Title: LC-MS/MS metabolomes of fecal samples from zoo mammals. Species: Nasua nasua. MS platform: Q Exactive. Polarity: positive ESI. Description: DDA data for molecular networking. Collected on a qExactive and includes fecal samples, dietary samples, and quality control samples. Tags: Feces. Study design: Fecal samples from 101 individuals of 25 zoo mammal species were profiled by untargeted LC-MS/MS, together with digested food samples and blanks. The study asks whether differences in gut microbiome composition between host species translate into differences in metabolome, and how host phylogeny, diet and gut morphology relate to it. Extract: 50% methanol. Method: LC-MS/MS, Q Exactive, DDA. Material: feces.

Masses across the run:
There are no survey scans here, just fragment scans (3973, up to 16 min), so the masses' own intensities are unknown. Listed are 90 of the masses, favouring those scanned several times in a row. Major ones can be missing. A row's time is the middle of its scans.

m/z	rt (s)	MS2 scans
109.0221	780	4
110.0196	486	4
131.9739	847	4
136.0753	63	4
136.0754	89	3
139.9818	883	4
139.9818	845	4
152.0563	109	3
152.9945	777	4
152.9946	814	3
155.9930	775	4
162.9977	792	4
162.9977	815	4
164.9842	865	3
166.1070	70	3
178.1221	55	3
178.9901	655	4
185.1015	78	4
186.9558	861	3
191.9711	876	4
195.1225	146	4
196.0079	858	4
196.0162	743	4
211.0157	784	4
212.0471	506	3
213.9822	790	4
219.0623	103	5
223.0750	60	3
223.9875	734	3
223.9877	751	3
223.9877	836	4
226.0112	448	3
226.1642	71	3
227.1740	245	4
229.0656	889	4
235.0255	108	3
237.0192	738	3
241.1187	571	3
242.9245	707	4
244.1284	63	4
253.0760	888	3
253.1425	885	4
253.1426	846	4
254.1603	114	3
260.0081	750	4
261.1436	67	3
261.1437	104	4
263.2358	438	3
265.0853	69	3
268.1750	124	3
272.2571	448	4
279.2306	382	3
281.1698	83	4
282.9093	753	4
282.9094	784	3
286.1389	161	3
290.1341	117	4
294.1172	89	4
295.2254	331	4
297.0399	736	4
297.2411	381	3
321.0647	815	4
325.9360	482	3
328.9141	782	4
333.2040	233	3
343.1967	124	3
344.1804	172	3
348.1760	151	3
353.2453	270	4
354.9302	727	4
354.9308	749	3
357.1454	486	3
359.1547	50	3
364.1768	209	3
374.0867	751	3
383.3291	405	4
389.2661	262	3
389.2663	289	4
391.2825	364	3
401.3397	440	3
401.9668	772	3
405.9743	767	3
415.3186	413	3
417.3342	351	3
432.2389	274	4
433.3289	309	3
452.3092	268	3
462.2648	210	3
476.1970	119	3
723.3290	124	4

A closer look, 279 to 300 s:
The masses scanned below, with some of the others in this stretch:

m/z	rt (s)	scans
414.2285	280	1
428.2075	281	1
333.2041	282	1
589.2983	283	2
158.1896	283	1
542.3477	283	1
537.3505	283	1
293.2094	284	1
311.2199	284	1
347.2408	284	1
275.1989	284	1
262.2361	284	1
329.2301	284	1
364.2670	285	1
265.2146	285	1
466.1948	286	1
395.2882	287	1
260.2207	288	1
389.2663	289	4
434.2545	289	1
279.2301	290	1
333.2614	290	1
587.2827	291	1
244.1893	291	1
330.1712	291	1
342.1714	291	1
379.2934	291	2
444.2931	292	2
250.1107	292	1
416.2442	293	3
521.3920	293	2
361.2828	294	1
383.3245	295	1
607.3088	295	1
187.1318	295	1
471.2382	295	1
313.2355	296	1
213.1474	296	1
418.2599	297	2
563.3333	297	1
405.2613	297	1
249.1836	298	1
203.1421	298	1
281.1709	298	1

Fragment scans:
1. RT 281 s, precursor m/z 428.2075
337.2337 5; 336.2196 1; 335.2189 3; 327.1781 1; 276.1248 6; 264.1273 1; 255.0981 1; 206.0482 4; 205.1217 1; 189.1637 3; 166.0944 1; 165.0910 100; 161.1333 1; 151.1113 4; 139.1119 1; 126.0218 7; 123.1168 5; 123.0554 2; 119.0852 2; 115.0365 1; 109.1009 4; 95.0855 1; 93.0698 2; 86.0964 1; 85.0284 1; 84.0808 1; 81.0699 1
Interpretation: Composition C21H34NO6S+; not identified further.

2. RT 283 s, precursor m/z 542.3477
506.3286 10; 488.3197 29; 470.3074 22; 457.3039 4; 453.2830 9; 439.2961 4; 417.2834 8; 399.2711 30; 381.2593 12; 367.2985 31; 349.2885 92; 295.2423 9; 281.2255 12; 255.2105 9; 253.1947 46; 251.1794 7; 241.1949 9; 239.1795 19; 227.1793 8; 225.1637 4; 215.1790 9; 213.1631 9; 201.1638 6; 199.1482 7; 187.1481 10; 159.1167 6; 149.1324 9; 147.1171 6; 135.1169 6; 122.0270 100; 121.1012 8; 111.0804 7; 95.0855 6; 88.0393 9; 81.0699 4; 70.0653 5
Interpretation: C29H52NO6S+; most likely C29H51NO6S as [M+H]+. No structure assigned. Class: Steroids and steroid derivatives.

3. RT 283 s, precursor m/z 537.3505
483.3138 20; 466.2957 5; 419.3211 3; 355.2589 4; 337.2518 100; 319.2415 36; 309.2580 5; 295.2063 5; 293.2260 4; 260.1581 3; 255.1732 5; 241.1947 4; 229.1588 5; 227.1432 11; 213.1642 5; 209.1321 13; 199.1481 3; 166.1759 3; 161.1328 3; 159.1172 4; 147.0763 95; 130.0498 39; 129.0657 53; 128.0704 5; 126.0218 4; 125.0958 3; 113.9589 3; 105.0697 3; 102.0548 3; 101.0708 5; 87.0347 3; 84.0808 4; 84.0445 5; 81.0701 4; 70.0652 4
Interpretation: Level 3: C29H48N2O7 | [M+H]+ | Gln-CA or isomer | CC(CCC(=O)NC(CCC(N)=O)C(=O)O)C1CCC2C3C(O)CC4CC(O)CCC4(C)C3CC(O)C12C

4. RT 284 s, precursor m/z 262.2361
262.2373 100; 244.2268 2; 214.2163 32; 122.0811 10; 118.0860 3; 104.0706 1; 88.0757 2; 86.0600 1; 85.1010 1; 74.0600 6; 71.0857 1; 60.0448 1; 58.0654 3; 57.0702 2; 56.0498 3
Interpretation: Tentatively N,N-bis(2-hydroxyethyl)decan-1-amine oxide, CCCCCCCCCC[N+]([O-])(CCO)CCO or a related isomer (C14H31NO3, [M+H]+).

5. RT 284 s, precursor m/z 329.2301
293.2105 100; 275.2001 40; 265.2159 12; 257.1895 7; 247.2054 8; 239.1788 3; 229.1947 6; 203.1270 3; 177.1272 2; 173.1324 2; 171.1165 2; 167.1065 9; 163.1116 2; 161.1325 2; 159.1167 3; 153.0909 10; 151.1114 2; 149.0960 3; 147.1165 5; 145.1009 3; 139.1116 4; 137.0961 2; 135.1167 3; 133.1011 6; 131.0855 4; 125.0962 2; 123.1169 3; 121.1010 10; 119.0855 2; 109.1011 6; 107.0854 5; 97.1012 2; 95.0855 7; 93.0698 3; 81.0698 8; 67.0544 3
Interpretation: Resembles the [M+H]+ spectrum of 3a-7,12-diketo-cholanic-acid (CC(CCC(=O)O)C1CCC2C3C(=O)CC4CC(O)CCC4(C)C3CC(=O)C12C, m/z 405.2636); the precursor differs by -C6H4. 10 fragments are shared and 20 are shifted. That gives C18H32O5 ([M+H]+). The formula is firmer than the structure.

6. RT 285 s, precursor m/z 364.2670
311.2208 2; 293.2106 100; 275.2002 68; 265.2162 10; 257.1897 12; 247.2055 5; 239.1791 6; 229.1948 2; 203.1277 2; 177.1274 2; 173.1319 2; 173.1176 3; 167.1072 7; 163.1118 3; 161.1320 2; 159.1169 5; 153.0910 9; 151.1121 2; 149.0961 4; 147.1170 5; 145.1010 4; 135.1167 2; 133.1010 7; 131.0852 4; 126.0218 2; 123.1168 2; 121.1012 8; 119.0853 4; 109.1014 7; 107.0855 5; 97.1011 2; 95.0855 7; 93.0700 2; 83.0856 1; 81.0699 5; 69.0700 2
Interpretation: C18H38NO6+; most likely C18H34O6 as [M+NH4]+. No structure assigned. Class: Fatty Acyls.
Possible structures for C18H34O6 [M+NH4]+ (probability):
- Phloionic acid, O=C(O)CCCCCCCC(O)C(O)CCCCCCCC(=O)O 0.46
- none of these 0.54

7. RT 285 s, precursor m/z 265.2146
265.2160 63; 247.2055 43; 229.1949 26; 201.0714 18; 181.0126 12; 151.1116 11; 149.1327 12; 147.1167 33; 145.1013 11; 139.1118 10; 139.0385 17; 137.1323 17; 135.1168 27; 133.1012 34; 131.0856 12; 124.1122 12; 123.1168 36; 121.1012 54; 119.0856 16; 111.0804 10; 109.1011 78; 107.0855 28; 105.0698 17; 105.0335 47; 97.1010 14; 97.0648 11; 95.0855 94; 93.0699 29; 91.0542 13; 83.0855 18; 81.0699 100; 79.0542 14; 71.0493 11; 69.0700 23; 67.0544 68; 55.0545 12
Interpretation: Composition C17H29O2+; not identified further.

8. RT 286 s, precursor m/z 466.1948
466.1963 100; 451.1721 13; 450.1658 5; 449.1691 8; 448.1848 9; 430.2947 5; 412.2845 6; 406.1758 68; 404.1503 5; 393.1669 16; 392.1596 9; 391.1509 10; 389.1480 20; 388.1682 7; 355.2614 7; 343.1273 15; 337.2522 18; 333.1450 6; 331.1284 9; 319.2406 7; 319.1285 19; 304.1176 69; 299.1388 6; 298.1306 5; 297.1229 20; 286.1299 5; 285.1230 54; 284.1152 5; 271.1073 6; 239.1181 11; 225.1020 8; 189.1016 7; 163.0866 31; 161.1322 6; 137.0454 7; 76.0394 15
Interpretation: C25H28N3O6+; most likely C25H27N3O6 as [M+H]+. No structure assigned.
Possible structures for C25H27N3O6 [M+H]+ (probability):
- Uroerythrin, C=CC1=C(C)C(=O)N=C1C=c1[nH]c(=Cc2[nH]c(O)c(C)c2CCC(=O)O)c(CCC(=O)O)c1C 0.29
- C=CC1=C(C)C(=Cc2[nH]c(C=C3NC(=O)C(C)=C3CCC(=O)O)c(CCC(=O)O)c2C)NC1=O 0.25
- none of these 0.46

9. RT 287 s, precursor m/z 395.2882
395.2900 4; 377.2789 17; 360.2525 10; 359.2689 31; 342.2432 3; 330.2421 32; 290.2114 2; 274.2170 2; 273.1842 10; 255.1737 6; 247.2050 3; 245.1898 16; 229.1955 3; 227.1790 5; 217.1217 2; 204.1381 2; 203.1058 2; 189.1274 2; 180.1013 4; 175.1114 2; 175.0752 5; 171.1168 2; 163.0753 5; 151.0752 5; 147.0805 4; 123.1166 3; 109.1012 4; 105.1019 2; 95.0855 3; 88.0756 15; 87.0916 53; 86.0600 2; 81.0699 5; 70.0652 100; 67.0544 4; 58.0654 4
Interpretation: C22H39N2O4+; most likely C22H38N2O4 as [M+H]+. No structure assigned.

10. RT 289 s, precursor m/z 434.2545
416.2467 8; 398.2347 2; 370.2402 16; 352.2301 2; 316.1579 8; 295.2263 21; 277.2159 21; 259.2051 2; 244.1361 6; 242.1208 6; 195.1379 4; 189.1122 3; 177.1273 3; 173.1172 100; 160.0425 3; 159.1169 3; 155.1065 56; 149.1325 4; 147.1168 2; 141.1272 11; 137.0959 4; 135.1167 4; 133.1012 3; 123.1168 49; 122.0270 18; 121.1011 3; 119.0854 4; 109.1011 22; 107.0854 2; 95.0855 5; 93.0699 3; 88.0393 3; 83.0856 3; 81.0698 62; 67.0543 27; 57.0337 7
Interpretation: C21H40NO6S+; most likely C21H39NO6S as [M+H]+. No structure assigned.

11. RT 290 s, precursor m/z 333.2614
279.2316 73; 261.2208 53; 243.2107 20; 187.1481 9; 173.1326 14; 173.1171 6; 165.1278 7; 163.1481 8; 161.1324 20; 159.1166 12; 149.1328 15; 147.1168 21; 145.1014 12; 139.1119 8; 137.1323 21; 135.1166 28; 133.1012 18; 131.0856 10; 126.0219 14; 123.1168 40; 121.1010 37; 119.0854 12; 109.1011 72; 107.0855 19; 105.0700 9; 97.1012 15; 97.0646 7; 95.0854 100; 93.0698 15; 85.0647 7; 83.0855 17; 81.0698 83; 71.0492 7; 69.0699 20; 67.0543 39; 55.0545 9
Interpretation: Level 3: related to the [M+H]+ ion of 13,14-dihydro Prostaglandin F1-alpha, CCCCCC(O)CCC1C(O)CC(O)C1CCCCCCC(=O)O, with -C2H2 (-26.0157 Da). (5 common, 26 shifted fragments) Ion C18H37O5+, neutral C18H36O5. Likely change: C2H2 fewer. The formula is firmer than the structure.

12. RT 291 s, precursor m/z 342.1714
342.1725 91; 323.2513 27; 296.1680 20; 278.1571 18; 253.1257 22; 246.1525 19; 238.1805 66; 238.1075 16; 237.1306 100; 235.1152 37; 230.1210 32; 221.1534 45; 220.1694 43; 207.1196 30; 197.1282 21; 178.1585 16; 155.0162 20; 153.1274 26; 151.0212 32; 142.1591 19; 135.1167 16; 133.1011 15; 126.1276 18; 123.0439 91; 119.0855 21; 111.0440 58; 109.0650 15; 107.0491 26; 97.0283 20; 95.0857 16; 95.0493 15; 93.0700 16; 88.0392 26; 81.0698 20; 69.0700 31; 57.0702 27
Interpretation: Mass differences fit CH2O2 to 296.1680, CH2O2 + H2O to 278.1571. Tentative composition C17H28NO4S+.

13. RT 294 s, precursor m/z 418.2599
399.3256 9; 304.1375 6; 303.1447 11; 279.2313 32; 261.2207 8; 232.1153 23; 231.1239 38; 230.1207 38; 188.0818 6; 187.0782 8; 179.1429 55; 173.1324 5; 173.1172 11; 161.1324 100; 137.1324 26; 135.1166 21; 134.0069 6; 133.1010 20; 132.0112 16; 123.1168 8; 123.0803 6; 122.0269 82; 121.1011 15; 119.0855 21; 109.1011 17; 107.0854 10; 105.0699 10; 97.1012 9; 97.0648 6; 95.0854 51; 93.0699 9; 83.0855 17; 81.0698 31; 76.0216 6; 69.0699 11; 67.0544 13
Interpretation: C21H40NO5S+; most likely C21H39NO5S as [M+H]+. No structure assigned.

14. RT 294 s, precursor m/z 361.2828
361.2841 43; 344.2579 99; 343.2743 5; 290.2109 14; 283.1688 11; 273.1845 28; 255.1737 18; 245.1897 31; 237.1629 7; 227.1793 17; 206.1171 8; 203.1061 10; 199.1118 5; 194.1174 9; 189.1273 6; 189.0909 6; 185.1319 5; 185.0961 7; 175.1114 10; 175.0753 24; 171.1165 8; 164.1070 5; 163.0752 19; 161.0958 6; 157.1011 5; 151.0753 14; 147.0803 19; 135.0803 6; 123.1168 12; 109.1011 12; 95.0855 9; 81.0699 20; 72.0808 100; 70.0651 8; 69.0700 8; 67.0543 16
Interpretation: Composition C22H37N2O2+; not identified further.

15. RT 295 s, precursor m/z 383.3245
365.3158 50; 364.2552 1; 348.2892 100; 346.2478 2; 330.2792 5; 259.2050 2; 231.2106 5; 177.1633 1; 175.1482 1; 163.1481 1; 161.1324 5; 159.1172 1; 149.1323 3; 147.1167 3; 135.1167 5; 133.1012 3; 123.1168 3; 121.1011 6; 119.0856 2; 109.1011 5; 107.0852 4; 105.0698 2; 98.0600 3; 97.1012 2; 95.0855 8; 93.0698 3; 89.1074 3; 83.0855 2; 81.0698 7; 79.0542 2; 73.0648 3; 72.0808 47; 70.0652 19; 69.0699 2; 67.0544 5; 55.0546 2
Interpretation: C22H43N2O3+; most likely C22H42N2O3 as [M+H]+. No structure assigned.

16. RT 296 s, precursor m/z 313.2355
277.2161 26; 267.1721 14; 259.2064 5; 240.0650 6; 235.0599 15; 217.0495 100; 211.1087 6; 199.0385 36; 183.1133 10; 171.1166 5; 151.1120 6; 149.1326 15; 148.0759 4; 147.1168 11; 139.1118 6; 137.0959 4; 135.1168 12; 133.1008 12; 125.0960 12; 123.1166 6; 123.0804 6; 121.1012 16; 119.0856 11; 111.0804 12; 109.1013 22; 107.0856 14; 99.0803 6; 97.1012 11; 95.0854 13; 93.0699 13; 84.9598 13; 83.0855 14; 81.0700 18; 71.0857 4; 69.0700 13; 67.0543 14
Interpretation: Mass differences fit 2 H2O to 277.2161. Composition C18H33O4+; not identified further.

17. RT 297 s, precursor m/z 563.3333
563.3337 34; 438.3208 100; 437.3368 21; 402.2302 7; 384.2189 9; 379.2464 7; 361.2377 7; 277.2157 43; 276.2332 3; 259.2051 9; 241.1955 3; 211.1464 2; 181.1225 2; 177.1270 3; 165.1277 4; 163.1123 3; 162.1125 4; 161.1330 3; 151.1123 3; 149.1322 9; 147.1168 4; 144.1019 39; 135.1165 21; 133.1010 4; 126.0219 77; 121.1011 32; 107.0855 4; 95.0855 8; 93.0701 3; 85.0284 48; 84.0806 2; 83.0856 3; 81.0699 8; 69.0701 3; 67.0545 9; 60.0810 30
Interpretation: C27H51N2O8S+; most likely C27H50N2O8S as [M+H]+. No structure assigned.
Possible structures for C27H50N2O8S [M+H]+ (probability):
- C[N+](C)(C)CC(CC(=O)[O-])OC(=O)CCCCCCCC=CCCCCCCCC(=O)NCCS(=O)(=O)O (in silico) 0.19
- none of these 0.81

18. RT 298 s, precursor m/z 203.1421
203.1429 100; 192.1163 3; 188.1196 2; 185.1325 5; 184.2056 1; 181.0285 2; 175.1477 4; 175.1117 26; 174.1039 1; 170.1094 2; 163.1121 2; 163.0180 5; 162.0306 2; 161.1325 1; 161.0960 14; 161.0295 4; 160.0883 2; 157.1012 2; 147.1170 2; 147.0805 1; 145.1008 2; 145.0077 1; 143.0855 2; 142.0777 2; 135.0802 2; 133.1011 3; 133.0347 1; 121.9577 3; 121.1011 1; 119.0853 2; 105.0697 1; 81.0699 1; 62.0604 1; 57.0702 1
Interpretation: Composition C14H19O+; not identified further.

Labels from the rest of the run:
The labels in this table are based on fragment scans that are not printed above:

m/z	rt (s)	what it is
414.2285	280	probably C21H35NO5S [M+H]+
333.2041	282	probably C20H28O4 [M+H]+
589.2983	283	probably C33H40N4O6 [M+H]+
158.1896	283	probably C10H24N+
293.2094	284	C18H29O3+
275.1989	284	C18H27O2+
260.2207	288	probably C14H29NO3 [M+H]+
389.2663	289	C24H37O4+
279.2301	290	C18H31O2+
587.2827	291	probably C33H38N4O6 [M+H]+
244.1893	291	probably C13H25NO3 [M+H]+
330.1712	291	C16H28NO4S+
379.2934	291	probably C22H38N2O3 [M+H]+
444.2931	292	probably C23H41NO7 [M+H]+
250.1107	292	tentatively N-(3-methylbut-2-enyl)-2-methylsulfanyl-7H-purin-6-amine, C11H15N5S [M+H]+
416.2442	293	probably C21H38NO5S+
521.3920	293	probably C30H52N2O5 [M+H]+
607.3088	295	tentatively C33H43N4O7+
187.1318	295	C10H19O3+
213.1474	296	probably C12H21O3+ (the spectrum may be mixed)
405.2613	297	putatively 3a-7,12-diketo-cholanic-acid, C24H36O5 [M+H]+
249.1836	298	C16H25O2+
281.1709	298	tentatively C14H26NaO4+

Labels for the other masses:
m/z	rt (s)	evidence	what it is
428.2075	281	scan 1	C21H34NO6S+
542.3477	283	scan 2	probably C29H51NO6S [M+H]+
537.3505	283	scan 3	tentatively Gln-CA or an isomer, C29H48N2O7 [M+H]+
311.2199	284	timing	probably [M+H-2H2O]+ of the molecule that gives 364.2670 (C18H34O6)
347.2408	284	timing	probably [M+H]+ of the molecule that gives 364.2670 (C18H34O6)
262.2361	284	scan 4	tentatively N,N-bis(2-hydroxyethyl)decan-1-amine oxide or an isomer, C14H31NO3 [M+H]+, usually a lab contaminant
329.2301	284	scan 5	probably C18H32O5 [M+H]+
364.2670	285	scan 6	probably C18H34O6 [M+NH4]+
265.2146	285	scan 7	C17H29O2+
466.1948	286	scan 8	probably C25H27N3O6 [M+H]+
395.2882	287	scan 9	probably C22H38N2O4 [M+H]+
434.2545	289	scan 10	probably C21H39NO6S [M+H]+
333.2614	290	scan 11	probably C18H36O5 [M+H]+
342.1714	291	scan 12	tentatively C17H28NO4S+
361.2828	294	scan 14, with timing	probably [M+H-H2O]+ of the molecule that gives 379.2934 (C22H38N2O3)
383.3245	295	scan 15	probably C22H42N2O3 [M+H]+
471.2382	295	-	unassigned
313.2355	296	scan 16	C18H33O4+
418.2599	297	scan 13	probably C21H39NO5S [M+H]+
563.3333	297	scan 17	probably C27H50N2O8S [M+H]+
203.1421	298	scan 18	C14H19O+

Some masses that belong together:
- At 285 s, 3 masses probably come from one molecule, C18H34O6: 364.2670 [M+NH4]+, 347.2408 [M+H]+ and 311.2199 [M+H-2H2O]+.
- At 291 s, 2 masses probably come from one molecule, C22H38N2O3: 379.2934 [M+H]+ and 361.2828 [M+H-H2O]+.